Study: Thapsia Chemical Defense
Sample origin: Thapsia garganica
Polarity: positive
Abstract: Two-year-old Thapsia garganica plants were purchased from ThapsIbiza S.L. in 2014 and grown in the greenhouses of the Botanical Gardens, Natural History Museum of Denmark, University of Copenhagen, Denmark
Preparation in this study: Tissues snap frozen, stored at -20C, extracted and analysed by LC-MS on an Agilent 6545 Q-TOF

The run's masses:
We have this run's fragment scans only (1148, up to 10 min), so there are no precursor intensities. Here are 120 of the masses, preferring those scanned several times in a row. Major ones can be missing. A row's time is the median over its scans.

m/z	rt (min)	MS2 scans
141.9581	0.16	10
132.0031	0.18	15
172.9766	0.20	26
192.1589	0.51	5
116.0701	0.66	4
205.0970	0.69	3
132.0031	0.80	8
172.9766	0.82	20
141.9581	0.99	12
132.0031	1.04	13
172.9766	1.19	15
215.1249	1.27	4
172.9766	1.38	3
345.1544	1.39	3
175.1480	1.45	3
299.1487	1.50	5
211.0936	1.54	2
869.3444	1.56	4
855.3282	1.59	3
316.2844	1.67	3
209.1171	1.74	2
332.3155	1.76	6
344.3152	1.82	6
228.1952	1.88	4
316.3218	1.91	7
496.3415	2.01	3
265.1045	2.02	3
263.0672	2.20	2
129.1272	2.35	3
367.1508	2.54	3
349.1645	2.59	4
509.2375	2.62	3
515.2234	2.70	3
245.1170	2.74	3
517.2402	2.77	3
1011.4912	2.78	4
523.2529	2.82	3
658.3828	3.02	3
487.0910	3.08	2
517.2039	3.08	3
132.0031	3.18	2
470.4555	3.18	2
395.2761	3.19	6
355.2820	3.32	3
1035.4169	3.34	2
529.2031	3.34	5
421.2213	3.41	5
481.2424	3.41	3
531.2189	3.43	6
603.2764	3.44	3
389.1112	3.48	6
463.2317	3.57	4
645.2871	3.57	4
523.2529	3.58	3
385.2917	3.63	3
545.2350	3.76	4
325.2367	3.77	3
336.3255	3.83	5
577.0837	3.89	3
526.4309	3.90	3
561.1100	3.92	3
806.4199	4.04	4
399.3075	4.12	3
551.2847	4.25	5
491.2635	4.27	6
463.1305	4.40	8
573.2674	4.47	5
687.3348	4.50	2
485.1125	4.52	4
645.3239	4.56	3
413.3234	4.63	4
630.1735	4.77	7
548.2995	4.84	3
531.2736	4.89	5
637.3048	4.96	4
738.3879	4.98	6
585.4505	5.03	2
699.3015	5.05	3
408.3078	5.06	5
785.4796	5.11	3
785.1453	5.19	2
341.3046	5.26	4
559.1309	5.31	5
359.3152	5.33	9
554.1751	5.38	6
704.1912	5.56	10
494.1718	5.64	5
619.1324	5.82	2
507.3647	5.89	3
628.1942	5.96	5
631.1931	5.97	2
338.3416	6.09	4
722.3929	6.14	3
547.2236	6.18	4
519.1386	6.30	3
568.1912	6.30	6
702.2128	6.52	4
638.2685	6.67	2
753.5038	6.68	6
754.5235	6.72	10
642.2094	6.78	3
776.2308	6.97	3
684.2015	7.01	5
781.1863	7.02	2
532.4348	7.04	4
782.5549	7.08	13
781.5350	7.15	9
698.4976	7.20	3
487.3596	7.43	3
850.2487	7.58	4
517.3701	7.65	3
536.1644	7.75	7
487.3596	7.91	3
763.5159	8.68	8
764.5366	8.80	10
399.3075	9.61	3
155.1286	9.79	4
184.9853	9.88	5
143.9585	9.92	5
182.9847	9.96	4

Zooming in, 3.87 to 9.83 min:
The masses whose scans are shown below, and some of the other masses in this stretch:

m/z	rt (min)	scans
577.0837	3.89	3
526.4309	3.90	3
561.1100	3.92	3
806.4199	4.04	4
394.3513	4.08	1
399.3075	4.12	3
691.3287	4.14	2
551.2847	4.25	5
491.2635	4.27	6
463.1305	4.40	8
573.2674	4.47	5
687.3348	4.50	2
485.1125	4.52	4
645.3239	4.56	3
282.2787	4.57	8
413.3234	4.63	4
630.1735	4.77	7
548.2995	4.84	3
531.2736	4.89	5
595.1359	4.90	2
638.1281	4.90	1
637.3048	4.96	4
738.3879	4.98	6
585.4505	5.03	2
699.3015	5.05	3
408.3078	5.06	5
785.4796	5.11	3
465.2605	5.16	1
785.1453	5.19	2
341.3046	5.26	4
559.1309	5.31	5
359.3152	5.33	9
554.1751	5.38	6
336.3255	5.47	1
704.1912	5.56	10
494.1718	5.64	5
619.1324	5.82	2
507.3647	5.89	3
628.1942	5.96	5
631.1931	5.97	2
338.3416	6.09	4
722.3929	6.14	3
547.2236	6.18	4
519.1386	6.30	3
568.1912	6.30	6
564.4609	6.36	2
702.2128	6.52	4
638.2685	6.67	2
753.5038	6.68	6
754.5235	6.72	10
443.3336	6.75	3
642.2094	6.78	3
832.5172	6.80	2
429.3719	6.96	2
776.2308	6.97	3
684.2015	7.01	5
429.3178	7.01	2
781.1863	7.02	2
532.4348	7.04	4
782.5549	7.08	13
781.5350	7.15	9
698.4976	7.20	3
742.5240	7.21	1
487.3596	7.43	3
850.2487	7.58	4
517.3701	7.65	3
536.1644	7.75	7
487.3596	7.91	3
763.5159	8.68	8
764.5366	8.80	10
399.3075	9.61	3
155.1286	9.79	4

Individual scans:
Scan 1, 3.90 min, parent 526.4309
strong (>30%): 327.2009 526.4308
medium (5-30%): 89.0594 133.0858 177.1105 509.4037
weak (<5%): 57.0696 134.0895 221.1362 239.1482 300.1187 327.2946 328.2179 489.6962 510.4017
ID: C27H60NO8+; most likely C27H56O8 as [M+NH4]+. No structure assigned. Likely class: Organooxygen compounds.
Peaks:
  526.4308 C27H60NO8+ (precursor)
  509.4037 C27H57O8+ loss of NH3
  327.2009 C14H31O8+

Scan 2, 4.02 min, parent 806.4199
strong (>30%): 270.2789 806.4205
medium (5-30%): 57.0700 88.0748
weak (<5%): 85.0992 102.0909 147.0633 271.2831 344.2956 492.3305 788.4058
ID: Fragments with one fitting formula: 88.0748 C4H10NO+, 57.0700 C4H9+.

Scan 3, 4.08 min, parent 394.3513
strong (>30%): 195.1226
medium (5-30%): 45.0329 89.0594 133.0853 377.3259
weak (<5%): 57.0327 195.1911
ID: C21H48NO5+; most likely C21H44O5 as [M+NH4]+. No structure assigned. Likely class: Organooxygen compounds.
Peaks:
  377.3259 C21H45O5+ loss of NH3
  195.1226 C8H19O5+
  45.0329 C2H5O+
Candidates for C21H44O5 [M+NH4]+, with the chance of each:
  26% 2-[2-[2-(2-tridecoxyethoxy)ethoxy]ethoxy]ethanol, CCCCCCCCCCCCCOCCOCCOCCOCCO
  3% 2-[2-[2-[2-(11-methyldodecoxy)ethoxy]ethoxy]ethoxy]ethanol, CC(C)CCCCCCCCCCOCCOCCOCCOCCO
  71% none of these

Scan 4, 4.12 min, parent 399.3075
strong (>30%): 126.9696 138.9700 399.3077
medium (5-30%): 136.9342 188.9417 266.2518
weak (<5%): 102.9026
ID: Appears at about the same time as scan 3, and together they fit one molecule, C21H44O5, as [M+NH4]+ there and [M+Na]+ here. That would make the ion C21H44NaO5+.

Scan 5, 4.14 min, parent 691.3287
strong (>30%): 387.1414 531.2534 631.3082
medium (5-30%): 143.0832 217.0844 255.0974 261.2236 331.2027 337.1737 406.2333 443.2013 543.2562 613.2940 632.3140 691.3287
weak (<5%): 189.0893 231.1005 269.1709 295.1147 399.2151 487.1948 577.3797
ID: Tentatively CC=C(C)C(=O)OC1C(C)=C2C(C1OC(=O)CCCCCCC)C(C)(OC(C)=O)CC(OC(=O)CCC)C(O)(C(C)(O)C(=O)O)C2O (C34H52O13, [M+Na]+).
Peaks:
  691.3287 C34H52NaO13+ (precursor)
  631.3082 C32H48NaO11+ loss of C2H4O2
  613.2940 C32H46NaO10+ loss of C2H6O3
  543.2562 C28H40NaO9+
  487.1948 C24H32NaO9+
  443.2013 C23H32NaO7+
  269.1709 C13H26NaO4+
  255.0974 C14H16NaO3+
Candidates for C34H52O13 [M+Na]+, with the chance of each:
  62% CC=C(C)C(=O)OC1C(C)=C2C(C1OC(=O)CCCCCCC)C(C)(OC(C)=O)CC(OC(=O)CCC)C(O)(C(C)(O)C(=O)O)C2O
  38% none of these

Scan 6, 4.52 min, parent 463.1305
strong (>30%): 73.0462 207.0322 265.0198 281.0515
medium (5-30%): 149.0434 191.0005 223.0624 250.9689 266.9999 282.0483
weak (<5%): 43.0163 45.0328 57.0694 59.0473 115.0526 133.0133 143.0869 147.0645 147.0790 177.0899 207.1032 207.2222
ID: Reads as siloxane background ion.

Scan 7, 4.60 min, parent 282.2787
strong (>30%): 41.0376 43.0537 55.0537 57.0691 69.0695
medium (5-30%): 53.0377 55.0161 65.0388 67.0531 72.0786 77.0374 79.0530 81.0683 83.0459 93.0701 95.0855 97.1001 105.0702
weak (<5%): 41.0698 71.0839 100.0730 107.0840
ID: Composition C18H36NO+; not identified further.
Peaks:
  105.0702 C8H9+
  97.1001 C7H13+
  95.0855 C7H11+
  93.0701 C7H9+
  79.0530 C6H7+
  77.0374 C6H5+
  69.0695 C5H9+
  67.0531 C5H7+
  65.0388 C5H5+
  57.0691 C4H9+
  55.0537 C4H7+
  53.0377 C4H5+
  43.0537 C3H7+
  41.0376 C3H5+

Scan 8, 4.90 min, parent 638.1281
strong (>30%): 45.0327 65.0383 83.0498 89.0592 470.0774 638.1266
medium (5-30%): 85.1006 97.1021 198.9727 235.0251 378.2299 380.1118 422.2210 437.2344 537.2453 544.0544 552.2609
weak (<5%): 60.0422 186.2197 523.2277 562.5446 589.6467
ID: Fragments with one fitting formula: 97.1021 C7H13+, 89.0592 C4H9O2+, 85.1006 C6H13+, 83.0498 C5H7O+, 65.0383 C5H5+, 45.0327 C2H5O+. Often a marker: 89.0592 (polyethylene glycol unit); isomers are possible.

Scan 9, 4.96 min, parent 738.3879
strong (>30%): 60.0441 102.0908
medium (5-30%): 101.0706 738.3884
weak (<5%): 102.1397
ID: Fragments with one fitting formula: 101.0706 C4H9N2O+, 60.0441 C2H6NO+.

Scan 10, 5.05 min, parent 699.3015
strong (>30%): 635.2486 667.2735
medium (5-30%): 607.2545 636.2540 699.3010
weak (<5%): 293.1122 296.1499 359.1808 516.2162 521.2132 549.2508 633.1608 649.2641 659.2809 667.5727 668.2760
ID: C38H43N4O9+; most likely C38H42N4O9 as [M+H]+. No structure assigned. Likely class: Tetrapyrroles and derivatives.
Peaks:
  699.3010 C38H43N4O9+ (precursor)
  667.2735 C37H39N4O8+ loss of CH4O
  635.2486 C36H35N4O7+
  607.2545 C35H35N4O6+ loss of C3H8O3
  296.1499 C15H22NO5+
Candidates for C38H42N4O9 [M+H]+, with the chance of each:
  10% COC(=O)CCC1=C(CC(=O)OC)c2cc3[nH]c(cc4nc(cc5[nH]c(cc1n2)c(CCC(=O)OC)c5CC(=O)OC)C(C)(C)C4=O)c(C)c3C
  8% COC(=O)CCC1=C(CC(=O)OC)c2cc3[nH]c(cc4nc(cc5[nH]c(cc1n2)c(CCC(=O)OC)c5CC(=O)OC)C(=O)C4(C)C)c(C)c3C
  4% CCc1c(C)c2cc3[nH]c(cc4nc(c(C(C(=O)OC)C(=O)OC)c5nc(cc1[nH]2)C(C)=C5C(=O)OC)C(CCC(=O)OC)C4C)c(C)c3C=O (in silico)
  78% none of these

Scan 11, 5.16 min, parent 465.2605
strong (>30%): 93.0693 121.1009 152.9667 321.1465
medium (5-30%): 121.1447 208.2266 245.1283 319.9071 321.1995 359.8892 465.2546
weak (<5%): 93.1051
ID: Fragments with one fitting formula: 121.1009 C9H13+, 93.0693 C7H9+. Candidate ion formulas, none certain: C22H42O8P+ 0.47.

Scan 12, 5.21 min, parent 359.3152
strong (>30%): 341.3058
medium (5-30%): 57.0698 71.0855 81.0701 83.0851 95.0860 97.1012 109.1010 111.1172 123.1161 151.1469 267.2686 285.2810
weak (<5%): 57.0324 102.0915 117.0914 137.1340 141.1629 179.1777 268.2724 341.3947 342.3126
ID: C21H42O4, [M+H]+: MG 18:0 or an isomer (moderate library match). Class: monoacylglycerol.
Peaks:
  341.3058 C21H41O3+ loss of H2O
  267.2686 C18H35O+ loss of C3H8O3
  179.1777 C13H23+
  151.1469 C11H19+
  123.1161 C9H15+
  111.1172 C8H15+
  109.1010 C8H13+
  97.1012 C7H13+
  95.0860 C7H11+
  83.0851 C6H11+
  81.0701 C6H9+
  71.0855 C5H11+
  57.0698 C4H9+
  57.0324 C3H5O+

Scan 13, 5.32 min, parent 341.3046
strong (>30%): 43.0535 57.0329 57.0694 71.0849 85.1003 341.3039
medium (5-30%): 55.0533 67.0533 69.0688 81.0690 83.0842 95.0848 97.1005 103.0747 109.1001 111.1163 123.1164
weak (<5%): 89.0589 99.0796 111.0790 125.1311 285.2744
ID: Appears at about the same time as scan 12, and together they fit one molecule, C21H42O4, as [M+H]+ there and [M+H-H2O]+ here. So this ion is probably C21H41O3+.
Peaks:
  341.3039 C21H41O3+ (precursor)
  123.1164 C9H15+
  111.1163 C8H15+
  109.1001 C8H13+
  103.0747 C5H11O2+
  97.1005 C7H13+
  95.0848 C7H11+
  85.1003 C6H13+
  83.0842 C6H11+
  81.0690 C6H9+
  71.0849 C5H11+
  69.0688 C5H9+
  67.0533 C5H7+
  57.0694 C4H9+
  57.0329 C3H5O+
  55.0533 C4H7+
  43.0535 C3H7+

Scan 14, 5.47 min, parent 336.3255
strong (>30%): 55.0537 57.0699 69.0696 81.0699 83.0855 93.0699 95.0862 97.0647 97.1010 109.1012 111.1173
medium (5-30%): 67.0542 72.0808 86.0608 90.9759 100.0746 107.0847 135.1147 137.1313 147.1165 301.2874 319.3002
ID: Composition C22H42NO+; not identified further.
Peaks:
  319.3002 C22H39O+ loss of NH3
  301.2874 C22H37+ loss of H2O + NH3
  147.1165 C11H15+
  137.1313 C10H17+
  111.1173 C8H15+
  109.1012 C8H13+
  107.0847 C8H11+
  100.0746 C5H10NO+
  97.1010 C7H13+
  97.0647 C6H9O+
  95.0862 C7H11+
  93.0699 C7H9+
  86.0608 C4H8NO+
  83.0855 C6H11+
  81.0699 C6H9+
  72.0808 C4H10N+
  69.0696 C5H9+
  67.0542 C5H7+
  57.0699 C4H9+
  55.0537 C4H7+

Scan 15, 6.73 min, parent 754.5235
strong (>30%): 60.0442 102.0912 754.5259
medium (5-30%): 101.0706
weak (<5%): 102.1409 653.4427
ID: Fragments with one fitting formula: 101.0706 C4H9N2O+, 60.0442 C2H6NO+.

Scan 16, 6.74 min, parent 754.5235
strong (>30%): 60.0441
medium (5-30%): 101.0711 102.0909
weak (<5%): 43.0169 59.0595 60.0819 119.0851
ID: Fragments with one fitting formula: 101.0711 C4H9N2O+, 60.0441 C2H6NO+.

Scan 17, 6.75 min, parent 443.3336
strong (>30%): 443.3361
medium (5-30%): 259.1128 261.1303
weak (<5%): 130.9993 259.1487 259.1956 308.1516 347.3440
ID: Tentative composition C23H48NaO6+. A better scan would help confirm this.
Peaks:
  443.3361 C23H48NaO6+ (precursor)
  261.1303 C10H22NaO6+
  259.1128 C10H20NaO6+
Candidates for C23H48O6 [M+Na]+, with the chance of each:
  19% 2-[2-[2-[2-(2-tridecoxyethoxy)ethoxy]ethoxy]ethoxy]ethanol, CCCCCCCCCCCCCOCCOCCOCCOCCOCCO
  4% CC(C)CCCCCCCCCCOCCOCCOCCOCCOCCO
  77% none of these

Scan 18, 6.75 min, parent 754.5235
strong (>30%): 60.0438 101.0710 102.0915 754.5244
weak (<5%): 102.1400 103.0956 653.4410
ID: Fragments with one fitting formula: 101.0710 C4H9N2O+, 60.0438 C2H6NO+.

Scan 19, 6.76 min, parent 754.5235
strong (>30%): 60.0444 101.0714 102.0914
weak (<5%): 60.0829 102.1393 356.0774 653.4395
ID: Fragments with one fitting formula: 101.0714 C4H9N2O+, 60.0444 C2H6NO+.

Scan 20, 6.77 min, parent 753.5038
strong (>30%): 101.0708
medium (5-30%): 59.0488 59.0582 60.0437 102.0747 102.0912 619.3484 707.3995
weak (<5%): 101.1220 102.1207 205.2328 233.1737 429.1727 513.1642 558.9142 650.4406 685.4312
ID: Fragments with one fitting formula: 101.0708 C4H9N2O+, 60.0437 C2H6NO+, 59.0488 C3H7O+.

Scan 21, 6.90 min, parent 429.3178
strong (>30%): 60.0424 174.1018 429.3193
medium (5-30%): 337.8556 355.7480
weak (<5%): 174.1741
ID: Tentative composition C22H46NaO6+. A better scan would help confirm this.

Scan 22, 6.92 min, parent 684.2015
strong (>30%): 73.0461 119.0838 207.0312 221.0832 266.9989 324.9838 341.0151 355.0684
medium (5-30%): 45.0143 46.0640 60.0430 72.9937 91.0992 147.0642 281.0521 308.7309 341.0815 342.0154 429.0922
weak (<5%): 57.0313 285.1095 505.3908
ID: Fragments with one fitting formula: 60.0430 C2H6NO+, 46.0640 C2H8N+.

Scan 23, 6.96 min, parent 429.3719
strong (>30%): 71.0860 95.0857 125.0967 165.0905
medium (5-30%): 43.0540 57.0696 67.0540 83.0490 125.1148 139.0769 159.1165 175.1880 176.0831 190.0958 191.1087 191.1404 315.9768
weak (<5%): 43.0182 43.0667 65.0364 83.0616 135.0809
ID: Tentative composition C29H49O2+.
Peaks:
  176.0831 C11H12O2+•
  165.0905 C10H13O2+
  159.1165 C12H15+
  135.0809 C9H11O+
  125.0967 C8H13O+
  95.0857 C7H11+
  83.0490 C5H7O+
  71.0860 C5H11+
  67.0540 C5H7+
  57.0696 C4H9+
  43.0540 C3H7+

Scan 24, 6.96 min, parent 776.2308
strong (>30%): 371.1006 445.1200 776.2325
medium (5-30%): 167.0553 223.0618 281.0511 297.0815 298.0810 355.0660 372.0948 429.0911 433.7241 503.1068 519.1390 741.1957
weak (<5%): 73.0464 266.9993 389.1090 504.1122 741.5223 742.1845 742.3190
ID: Reads as siloxane background ion.

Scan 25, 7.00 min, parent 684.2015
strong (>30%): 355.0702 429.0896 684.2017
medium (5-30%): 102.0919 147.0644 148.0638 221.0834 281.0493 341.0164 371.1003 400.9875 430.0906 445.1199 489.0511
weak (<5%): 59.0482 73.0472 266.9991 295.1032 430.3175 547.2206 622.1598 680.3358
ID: Reads as siloxane background ion.

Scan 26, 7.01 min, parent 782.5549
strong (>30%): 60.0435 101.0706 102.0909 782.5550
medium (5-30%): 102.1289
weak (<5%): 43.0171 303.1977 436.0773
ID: Fragments with one fitting formula: 101.0706 C4H9N2O+, 60.0435 C2H6NO+.

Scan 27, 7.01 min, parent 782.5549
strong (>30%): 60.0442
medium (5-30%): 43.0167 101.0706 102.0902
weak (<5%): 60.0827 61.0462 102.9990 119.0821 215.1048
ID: Fragments with one fitting formula: 101.0706 C4H9N2O+, 60.0442 C2H6NO+, 43.0167 C2H3O+.

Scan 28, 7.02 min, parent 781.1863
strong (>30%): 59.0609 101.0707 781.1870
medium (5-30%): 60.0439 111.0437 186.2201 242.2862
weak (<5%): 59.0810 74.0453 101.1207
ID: Fragments with one fitting formula: 101.0707 C4H9N2O+, 60.0439 C2H6NO+, 59.0609 C2H7N2+.

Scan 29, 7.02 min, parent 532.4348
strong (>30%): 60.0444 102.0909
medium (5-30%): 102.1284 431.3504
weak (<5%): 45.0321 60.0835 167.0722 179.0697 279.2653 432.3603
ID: Fragments with one fitting formula: 102.1284 C6H16N+, 60.0444 C2H6NO+.

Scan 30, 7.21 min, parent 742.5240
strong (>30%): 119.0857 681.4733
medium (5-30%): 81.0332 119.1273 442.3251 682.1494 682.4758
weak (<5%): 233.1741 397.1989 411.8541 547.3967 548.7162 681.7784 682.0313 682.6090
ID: Fragments with one fitting formula: 119.0857 C9H11+. Candidate ion formulas, none certain: C44H72NO8+ 0.25; C37H77NO11P+ 0.11.

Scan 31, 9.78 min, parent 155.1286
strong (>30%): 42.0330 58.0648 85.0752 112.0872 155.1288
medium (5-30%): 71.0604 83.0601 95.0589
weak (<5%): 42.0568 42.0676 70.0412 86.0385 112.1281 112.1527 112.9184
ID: C7H15N4+; most likely C7H14N4 as [M+H]+. No structure assigned.
Peaks:
  155.1288 C7H15N4+ (precursor)
  112.0872 C5H10N3+ loss of C2H5N
  95.0589 C5H7N2+ loss of C2H8N2
  85.0752 C4H9N2+ loss of C3H6N2
  83.0601 C4H7N2+ loss of C3H8N2
  71.0604 C3H7N2+ loss of C4H8N2
  58.0648 C3H8N+ loss of C4H7N3
  42.0330 C2H4N+
Candidates for C7H14N4 [M+H]+, with the chance of each:
  26% 1,3,6,8-tetrazatricyclo[4.3.1.13,8]undecane, C1CN2CN3CN1CN(C2)C3
  9% 2-methyl-1,3,5,7-tetrazatricyclo[3.3.1.13,7]decane, CC1N2CN3CN(C2)CN1C3
  4% CN1CN2CC(=N)CN(C1)C2 (in silico)
  61% none of these

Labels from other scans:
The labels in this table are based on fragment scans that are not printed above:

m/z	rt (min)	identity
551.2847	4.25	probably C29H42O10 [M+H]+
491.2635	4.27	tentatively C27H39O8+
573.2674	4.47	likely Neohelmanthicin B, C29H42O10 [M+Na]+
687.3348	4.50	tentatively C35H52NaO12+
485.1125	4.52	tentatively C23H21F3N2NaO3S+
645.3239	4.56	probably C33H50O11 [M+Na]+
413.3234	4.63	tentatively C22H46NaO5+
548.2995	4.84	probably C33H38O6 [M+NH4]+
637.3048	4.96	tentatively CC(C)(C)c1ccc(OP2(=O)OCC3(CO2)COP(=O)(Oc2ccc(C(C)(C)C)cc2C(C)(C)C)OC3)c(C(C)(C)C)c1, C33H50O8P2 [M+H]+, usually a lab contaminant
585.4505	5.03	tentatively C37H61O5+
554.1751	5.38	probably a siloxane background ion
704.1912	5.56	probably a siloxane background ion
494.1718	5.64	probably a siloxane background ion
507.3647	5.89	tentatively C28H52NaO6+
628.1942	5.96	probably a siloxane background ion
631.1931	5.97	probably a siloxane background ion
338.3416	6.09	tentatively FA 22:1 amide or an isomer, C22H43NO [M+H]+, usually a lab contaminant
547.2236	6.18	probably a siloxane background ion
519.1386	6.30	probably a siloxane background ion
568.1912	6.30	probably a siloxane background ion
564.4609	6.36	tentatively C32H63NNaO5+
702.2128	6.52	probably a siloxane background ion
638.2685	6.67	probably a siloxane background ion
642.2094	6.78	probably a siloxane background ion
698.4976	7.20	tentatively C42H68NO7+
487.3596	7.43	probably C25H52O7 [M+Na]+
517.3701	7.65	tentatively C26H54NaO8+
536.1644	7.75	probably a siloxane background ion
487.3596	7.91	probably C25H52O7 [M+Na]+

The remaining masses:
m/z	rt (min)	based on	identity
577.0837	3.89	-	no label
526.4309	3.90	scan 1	probably C27H56O8 [M+NH4]+
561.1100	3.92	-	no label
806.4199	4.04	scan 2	no label
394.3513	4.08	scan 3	probably C21H44O5 [M+NH4]+
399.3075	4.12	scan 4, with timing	probably [M+Na]+ of the molecule that gives 394.3513 (C21H44O5)
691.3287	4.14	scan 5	tentatively CC=C(C)C(=O)OC1C(C)=C2C(C1OC(=O)CCCCCCC)C(C)(OC(C)=O)CC(OC(=O)CCC)C(O)(C(C)(O)C(=O)O)C2O, C34H52O13 [M+Na]+
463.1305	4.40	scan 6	probably a siloxane background ion
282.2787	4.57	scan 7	C18H36NO+
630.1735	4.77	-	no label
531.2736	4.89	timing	probably [M+H]+ of the molecule that gives 548.2995 (C33H38O6)
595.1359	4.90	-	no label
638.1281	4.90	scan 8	no label
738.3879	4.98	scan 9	no label
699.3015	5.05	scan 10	probably C38H42N4O9 [M+H]+
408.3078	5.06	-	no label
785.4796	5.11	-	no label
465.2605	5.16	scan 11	no label
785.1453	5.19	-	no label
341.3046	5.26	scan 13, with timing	probably [M+H-H2O]+ of the molecule that gives 359.3152 (tentatively MG 18:0 or an isomer)
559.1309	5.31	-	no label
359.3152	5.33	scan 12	tentatively MG 18:0 or an isomer, C21H42O4 [M+H]+
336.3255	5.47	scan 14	C22H42NO+
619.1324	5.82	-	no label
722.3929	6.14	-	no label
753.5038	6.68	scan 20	no label
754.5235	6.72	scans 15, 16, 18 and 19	no label
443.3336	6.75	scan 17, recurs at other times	tentatively C23H48NaO6+ (perhaps background, or a peak's tail)
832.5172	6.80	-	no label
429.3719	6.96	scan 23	tentatively C29H49O2+
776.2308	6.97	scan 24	probably a siloxane background ion
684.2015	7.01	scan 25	probably a siloxane background ion
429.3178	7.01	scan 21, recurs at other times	tentatively C22H46NaO6+ (perhaps background, or a peak's tail)
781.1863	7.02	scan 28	no label
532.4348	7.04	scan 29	no label
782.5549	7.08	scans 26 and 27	no label
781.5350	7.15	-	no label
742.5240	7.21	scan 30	no label
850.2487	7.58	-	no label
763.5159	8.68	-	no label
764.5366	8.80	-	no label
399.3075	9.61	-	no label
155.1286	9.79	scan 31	probably C7H14N4 [M+H]+

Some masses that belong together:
- At 4.08 min, 2 masses probably come from one molecule, C21H44O5: 394.3513 [M+NH4]+ and 399.3075 [M+Na]+.
- At 4.84 min, 2 masses probably come from one molecule, C33H38O6: 548.2995 [M+NH4]+ and 531.2736 [M+H]+.
- At 5.33 min, 2 masses probably come from one molecule, tentatively MG 18:0 or an isomer (C21H42O4): 359.3152 [M+H]+ and 341.3046 [M+H-H2O]+.